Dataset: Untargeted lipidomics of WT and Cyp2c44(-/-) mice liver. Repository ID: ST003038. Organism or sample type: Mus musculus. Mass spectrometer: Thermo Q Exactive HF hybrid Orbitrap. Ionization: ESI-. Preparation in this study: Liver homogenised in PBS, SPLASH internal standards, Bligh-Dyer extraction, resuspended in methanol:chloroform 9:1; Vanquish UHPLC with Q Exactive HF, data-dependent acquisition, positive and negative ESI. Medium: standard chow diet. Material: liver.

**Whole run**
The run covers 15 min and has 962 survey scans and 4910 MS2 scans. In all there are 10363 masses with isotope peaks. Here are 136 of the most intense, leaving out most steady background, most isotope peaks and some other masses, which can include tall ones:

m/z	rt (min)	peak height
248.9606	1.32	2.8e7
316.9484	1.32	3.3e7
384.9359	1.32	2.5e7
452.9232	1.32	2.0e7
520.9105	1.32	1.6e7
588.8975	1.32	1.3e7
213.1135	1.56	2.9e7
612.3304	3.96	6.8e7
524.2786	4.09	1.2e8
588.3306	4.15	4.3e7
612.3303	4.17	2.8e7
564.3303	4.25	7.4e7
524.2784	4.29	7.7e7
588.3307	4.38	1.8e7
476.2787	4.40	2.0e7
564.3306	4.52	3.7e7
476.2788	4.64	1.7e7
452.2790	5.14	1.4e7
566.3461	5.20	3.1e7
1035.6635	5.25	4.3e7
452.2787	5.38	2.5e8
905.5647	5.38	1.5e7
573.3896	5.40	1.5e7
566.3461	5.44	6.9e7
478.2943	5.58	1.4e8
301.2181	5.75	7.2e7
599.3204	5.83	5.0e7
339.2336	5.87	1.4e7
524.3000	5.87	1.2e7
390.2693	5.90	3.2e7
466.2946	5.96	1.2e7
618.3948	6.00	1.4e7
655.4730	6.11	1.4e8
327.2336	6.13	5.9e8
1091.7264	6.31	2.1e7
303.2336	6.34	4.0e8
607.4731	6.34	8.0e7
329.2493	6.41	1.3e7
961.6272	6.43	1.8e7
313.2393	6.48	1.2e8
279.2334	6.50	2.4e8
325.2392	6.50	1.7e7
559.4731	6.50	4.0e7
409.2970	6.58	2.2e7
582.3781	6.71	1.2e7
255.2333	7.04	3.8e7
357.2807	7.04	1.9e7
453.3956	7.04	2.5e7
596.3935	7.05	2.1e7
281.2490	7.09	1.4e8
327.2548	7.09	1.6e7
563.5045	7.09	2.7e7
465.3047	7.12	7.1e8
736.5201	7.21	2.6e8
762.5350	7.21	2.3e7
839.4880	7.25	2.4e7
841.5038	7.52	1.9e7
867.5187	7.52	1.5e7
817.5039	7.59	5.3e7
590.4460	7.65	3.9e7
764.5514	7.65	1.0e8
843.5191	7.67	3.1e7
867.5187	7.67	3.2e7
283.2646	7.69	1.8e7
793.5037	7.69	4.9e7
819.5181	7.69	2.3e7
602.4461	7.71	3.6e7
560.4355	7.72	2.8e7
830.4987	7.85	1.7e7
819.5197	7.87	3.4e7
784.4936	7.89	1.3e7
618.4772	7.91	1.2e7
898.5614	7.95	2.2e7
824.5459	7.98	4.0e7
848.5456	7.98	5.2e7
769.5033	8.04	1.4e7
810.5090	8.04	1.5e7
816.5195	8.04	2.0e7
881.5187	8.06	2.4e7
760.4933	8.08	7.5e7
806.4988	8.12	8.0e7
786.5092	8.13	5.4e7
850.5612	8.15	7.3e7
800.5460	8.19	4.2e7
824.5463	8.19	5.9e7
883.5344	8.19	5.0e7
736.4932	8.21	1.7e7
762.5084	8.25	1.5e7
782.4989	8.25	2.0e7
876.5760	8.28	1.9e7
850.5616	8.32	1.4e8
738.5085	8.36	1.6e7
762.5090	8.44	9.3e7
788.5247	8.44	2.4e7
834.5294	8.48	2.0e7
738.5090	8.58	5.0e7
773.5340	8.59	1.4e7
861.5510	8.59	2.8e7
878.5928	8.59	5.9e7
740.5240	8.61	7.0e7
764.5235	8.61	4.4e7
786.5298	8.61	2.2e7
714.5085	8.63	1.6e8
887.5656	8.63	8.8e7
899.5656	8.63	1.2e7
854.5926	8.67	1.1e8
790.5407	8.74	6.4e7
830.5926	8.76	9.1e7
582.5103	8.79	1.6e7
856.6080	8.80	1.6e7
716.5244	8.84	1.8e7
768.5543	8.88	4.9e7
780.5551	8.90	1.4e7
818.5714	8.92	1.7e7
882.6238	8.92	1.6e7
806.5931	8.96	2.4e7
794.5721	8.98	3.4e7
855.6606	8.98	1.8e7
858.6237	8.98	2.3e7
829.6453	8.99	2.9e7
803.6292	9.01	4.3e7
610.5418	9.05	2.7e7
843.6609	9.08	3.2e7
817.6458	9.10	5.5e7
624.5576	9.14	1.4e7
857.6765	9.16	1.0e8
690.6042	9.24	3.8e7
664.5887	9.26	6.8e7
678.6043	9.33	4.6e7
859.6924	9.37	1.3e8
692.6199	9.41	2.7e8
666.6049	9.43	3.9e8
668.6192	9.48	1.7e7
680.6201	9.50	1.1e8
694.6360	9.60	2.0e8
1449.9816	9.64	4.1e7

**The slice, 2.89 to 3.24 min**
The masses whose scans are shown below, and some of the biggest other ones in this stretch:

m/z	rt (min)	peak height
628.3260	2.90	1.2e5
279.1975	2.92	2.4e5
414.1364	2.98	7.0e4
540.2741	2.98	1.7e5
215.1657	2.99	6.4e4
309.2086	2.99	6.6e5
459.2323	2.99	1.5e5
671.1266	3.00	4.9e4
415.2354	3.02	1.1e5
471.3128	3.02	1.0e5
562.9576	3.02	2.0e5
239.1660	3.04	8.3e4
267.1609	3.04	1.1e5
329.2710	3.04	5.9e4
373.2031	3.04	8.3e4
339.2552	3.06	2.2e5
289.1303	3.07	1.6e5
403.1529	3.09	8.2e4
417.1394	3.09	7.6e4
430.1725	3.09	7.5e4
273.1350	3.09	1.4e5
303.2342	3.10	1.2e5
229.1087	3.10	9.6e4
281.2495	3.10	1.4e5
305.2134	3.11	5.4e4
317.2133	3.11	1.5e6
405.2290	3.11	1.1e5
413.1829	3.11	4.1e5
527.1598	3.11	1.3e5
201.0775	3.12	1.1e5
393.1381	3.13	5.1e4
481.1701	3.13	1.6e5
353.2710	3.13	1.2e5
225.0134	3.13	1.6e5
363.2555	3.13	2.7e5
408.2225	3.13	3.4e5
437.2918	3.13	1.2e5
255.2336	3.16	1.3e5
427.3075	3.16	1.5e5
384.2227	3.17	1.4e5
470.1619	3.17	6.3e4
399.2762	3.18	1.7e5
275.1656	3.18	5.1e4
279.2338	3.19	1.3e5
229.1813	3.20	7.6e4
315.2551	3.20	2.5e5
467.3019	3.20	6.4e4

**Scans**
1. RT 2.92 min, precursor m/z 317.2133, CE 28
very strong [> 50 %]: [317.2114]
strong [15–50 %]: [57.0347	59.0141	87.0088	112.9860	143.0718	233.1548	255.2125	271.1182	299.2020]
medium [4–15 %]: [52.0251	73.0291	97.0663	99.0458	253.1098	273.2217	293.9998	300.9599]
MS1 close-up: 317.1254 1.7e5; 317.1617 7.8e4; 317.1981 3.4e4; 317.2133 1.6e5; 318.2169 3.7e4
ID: Best ion formula, uncertain: C20H29O3-. The spectrum may be mixed.
Fragment ions: 317.2114 C20H29O3- (precursor); 299.2020 C20H27O2- loss of H2O; 273.2217 C19H29O- loss of CO2; 255.2125 C19H27- loss of CH2O3; 233.1548 C15H21O2- loss of C5H8O; 143.0718 C7H11O3-; 99.0458 C5H7O2-; 97.0663 C6H9O-; 87.0088 C3H3O3-; 73.0291 C3H5O2-; 59.0141 C2H3O2-; 57.0347 C3H5O-

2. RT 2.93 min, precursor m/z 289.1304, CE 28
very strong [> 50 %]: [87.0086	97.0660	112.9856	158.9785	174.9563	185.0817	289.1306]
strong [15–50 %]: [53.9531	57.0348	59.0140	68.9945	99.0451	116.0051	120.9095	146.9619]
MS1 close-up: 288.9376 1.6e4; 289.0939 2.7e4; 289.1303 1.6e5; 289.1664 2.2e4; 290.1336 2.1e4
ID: Likely magnesium adduct ion: MgC12H24NO3Cl-.

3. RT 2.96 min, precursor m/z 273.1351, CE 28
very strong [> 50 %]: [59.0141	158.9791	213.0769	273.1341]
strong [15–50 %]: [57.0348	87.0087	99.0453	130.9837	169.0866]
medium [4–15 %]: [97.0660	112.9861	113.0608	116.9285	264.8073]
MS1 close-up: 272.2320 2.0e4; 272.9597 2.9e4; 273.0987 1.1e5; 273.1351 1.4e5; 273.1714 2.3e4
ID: Best ion formula, uncertain: C13H21O6-. The spectrum may be mixed.
Fragment ions: 273.1341 C13H21O6- (precursor); 213.0769 C10H13O5- loss of C3H8O; 169.0866 C9H13O3-; 113.0608 C6H9O2-; 99.0453 C5H7O2-; 97.0660 C6H9O-; 87.0087 C3H3O3-; 59.0141 C2H3O2-; 57.0348 C3H5O-

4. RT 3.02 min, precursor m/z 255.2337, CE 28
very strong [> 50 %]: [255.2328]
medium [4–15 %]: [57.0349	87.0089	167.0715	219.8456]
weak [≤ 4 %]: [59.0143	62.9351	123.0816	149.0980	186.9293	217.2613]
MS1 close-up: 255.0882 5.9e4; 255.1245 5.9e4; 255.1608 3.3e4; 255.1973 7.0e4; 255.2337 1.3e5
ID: Composition C16H31O2-; not identified further. Possibly formed in the source. The spectrum may be mixed.

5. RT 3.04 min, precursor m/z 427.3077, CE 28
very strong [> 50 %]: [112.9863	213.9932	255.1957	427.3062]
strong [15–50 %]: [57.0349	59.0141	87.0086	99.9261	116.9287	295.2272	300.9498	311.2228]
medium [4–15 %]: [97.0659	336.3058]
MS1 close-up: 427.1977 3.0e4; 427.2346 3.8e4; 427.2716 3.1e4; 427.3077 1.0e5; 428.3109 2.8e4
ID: Ion C24H43O6-, likely [M-H]- of C24H44O6; structure open. The spectrum may be mixed.

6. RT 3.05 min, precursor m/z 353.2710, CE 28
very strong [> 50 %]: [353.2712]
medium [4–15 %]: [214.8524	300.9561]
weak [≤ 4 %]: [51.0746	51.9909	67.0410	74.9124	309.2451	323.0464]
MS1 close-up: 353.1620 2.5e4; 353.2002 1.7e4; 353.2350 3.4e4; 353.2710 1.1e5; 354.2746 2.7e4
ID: Best ion formula, uncertain: C21H37O4-. A better scan would help confirm this. The spectrum may be mixed.

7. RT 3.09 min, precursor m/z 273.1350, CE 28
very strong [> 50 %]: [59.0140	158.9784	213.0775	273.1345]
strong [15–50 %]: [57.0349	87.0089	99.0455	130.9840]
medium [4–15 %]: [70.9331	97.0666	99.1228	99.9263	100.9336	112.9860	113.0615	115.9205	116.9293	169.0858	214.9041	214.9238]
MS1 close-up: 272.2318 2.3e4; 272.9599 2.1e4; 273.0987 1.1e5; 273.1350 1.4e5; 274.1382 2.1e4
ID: Best ion formula, uncertain: C13H21O6-. This spectrum alone may not be enough to confirm it. The spectrum may be mixed.
Fragment ions: 273.1345 C13H21O6- (precursor); 213.0775 C10H13O5- loss of C3H8O; 113.0615 C6H9O2-; 99.0455 C5H7O2-; 97.0666 C6H9O-; 87.0089 C3H3O3-; 59.0140 C2H3O2-; 57.0349 C3H5O-

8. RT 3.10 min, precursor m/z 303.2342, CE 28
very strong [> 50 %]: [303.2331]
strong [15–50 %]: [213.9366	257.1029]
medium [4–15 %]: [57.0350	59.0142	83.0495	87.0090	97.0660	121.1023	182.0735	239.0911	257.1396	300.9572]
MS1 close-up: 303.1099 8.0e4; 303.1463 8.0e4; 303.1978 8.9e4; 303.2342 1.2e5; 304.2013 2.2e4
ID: Composition C20H31O2-; not identified further. A better scan would help confirm this. The spectrum may be mixed.

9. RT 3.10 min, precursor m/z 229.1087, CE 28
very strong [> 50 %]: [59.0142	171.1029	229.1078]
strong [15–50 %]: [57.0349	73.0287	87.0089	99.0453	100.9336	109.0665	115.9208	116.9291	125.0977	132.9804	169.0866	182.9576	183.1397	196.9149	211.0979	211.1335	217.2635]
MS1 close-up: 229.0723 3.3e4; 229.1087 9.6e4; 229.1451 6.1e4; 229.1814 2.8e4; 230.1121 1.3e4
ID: Best ion formula, uncertain: C11H17O5-. The spectrum may be mixed.
Fragment ions: 229.1078 C11H17O5- (precursor); 211.0979 C11H15O4- loss of H2O; 171.1029 C9H15O3- loss of C2H2O2; 169.0866 C9H13O3- loss of C2H4O2; 125.0977 C8H13O-; 109.0665 C7H9O-; 99.0453 C5H7O2-; 87.0089 C3H3O3-; 73.0287 C3H5O2-; 59.0142 C2H3O2-; 57.0349 C3H5O-

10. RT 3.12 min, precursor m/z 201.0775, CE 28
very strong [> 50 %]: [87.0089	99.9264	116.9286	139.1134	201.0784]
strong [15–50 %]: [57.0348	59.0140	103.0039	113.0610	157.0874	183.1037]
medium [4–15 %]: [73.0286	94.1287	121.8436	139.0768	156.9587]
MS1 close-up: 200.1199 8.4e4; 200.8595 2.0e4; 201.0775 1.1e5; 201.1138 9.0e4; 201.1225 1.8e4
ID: Best ion formula, uncertain: C9H13O5-. This spectrum alone may not be enough to confirm it. The spectrum may be mixed.

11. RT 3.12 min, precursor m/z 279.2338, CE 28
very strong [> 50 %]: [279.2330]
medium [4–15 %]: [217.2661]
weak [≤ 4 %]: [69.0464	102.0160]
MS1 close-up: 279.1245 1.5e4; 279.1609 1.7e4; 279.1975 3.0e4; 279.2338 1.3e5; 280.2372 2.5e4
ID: Best ion formula, uncertain: C18H31O2-.

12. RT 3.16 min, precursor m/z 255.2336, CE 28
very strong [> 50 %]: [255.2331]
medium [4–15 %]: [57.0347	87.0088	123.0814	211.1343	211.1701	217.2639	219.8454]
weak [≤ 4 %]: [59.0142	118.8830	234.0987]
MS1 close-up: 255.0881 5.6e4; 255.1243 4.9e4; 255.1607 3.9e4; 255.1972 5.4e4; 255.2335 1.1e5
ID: Ion C16H31O2-, likely [M-H]- of C16H32O2; structure open. The spectrum may be mixed.

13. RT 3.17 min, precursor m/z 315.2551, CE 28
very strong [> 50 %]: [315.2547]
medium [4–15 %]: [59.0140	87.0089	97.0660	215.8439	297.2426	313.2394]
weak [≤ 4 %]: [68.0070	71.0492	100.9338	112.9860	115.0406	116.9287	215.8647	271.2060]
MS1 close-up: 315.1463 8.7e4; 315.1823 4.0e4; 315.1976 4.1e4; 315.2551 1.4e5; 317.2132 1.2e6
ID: Ion C18H35O4-, likely [M-H]- of C18H36O4; structure open. The spectrum may be mixed.

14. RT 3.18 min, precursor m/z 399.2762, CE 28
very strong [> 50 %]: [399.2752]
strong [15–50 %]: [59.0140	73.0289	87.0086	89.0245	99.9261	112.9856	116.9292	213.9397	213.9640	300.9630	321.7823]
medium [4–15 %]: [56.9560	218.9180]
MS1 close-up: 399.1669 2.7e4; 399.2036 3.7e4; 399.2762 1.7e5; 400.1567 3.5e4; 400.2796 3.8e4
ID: Composition C22H39O6-; not identified further. This ion alone may not settle the call. Some main peaks are unassigned, so the spectrum may be mixed.

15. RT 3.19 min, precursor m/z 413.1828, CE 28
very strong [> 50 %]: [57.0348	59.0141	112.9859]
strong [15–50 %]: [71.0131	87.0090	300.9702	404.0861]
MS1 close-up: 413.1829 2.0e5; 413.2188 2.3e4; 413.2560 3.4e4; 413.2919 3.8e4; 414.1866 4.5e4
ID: Best ion formula, uncertain: C20H29O9-.
Fragment ions: 87.0090 C3H3O3-; 71.0131 C3H3O2-; 59.0141 C2H3O2-; 57.0348 C3H5O-

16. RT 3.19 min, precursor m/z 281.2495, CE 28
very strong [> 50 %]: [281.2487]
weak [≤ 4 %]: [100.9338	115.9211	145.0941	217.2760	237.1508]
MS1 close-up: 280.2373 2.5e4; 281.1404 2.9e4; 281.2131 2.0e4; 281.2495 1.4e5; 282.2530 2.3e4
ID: Best ion formula, uncertain: C18H33O2-.

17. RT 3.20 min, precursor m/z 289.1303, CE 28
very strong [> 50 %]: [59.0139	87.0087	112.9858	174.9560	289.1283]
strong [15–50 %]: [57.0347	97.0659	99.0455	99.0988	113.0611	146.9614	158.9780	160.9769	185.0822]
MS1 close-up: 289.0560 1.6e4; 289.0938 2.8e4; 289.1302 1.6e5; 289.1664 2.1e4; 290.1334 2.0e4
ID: Likely magnesium adduct ion: MgC12H24NO3Cl-.

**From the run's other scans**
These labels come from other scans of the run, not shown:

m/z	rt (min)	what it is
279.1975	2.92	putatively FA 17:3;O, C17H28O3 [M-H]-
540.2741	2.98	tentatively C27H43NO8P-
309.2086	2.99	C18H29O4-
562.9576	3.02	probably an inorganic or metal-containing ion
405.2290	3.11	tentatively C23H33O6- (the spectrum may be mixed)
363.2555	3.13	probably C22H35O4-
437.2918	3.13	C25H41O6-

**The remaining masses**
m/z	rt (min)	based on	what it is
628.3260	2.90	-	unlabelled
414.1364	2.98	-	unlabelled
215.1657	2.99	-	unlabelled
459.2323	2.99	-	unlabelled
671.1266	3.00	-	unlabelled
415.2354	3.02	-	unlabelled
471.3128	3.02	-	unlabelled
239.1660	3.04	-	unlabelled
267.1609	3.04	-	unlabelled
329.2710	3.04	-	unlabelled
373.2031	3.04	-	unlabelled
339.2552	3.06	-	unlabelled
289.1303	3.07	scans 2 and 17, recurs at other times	probably a magnesium adduct ion (perhaps background, or a peak's tail)
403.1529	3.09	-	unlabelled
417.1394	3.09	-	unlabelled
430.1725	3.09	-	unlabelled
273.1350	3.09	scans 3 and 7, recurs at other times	tentatively C13H21O6- (the spectrum may be mixed) (perhaps background, or a peak's tail)
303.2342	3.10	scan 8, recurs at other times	probably C20H31O2- (the spectrum may be mixed) (perhaps background, or a peak's tail)
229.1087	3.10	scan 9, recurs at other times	tentatively C11H17O5- (the spectrum may be mixed) (perhaps background, or a peak's tail)
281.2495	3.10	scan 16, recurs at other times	tentatively C18H33O2- (perhaps background, or a peak's tail)
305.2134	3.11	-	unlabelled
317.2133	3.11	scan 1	tentatively C20H29O3- (the spectrum may be mixed)
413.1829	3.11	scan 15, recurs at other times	tentatively C20H29O9- (perhaps background, or a peak's tail)
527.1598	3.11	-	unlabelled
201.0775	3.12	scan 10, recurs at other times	tentatively C9H13O5- (the spectrum may be mixed) (perhaps background, or a peak's tail)
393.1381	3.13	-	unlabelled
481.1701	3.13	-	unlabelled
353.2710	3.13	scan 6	tentatively C21H37O4- (the spectrum may be mixed)
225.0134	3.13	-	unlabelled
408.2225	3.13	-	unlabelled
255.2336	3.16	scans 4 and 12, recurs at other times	probably C16H32O2 [M-H]- (the spectrum may be mixed) (perhaps background, or a peak's tail)
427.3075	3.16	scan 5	probably C24H44O6 [M-H]- (the spectrum may be mixed)
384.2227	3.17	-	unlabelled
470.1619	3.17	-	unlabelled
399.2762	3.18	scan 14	probably C22H39O6- (the spectrum may be mixed)
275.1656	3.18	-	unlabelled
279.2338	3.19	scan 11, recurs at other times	tentatively C18H31O2- (perhaps background, or a peak's tail)
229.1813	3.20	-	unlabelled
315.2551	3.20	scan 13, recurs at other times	probably C18H36O4 [M-H]- (the spectrum may be mixed) (perhaps background, or a peak's tail)
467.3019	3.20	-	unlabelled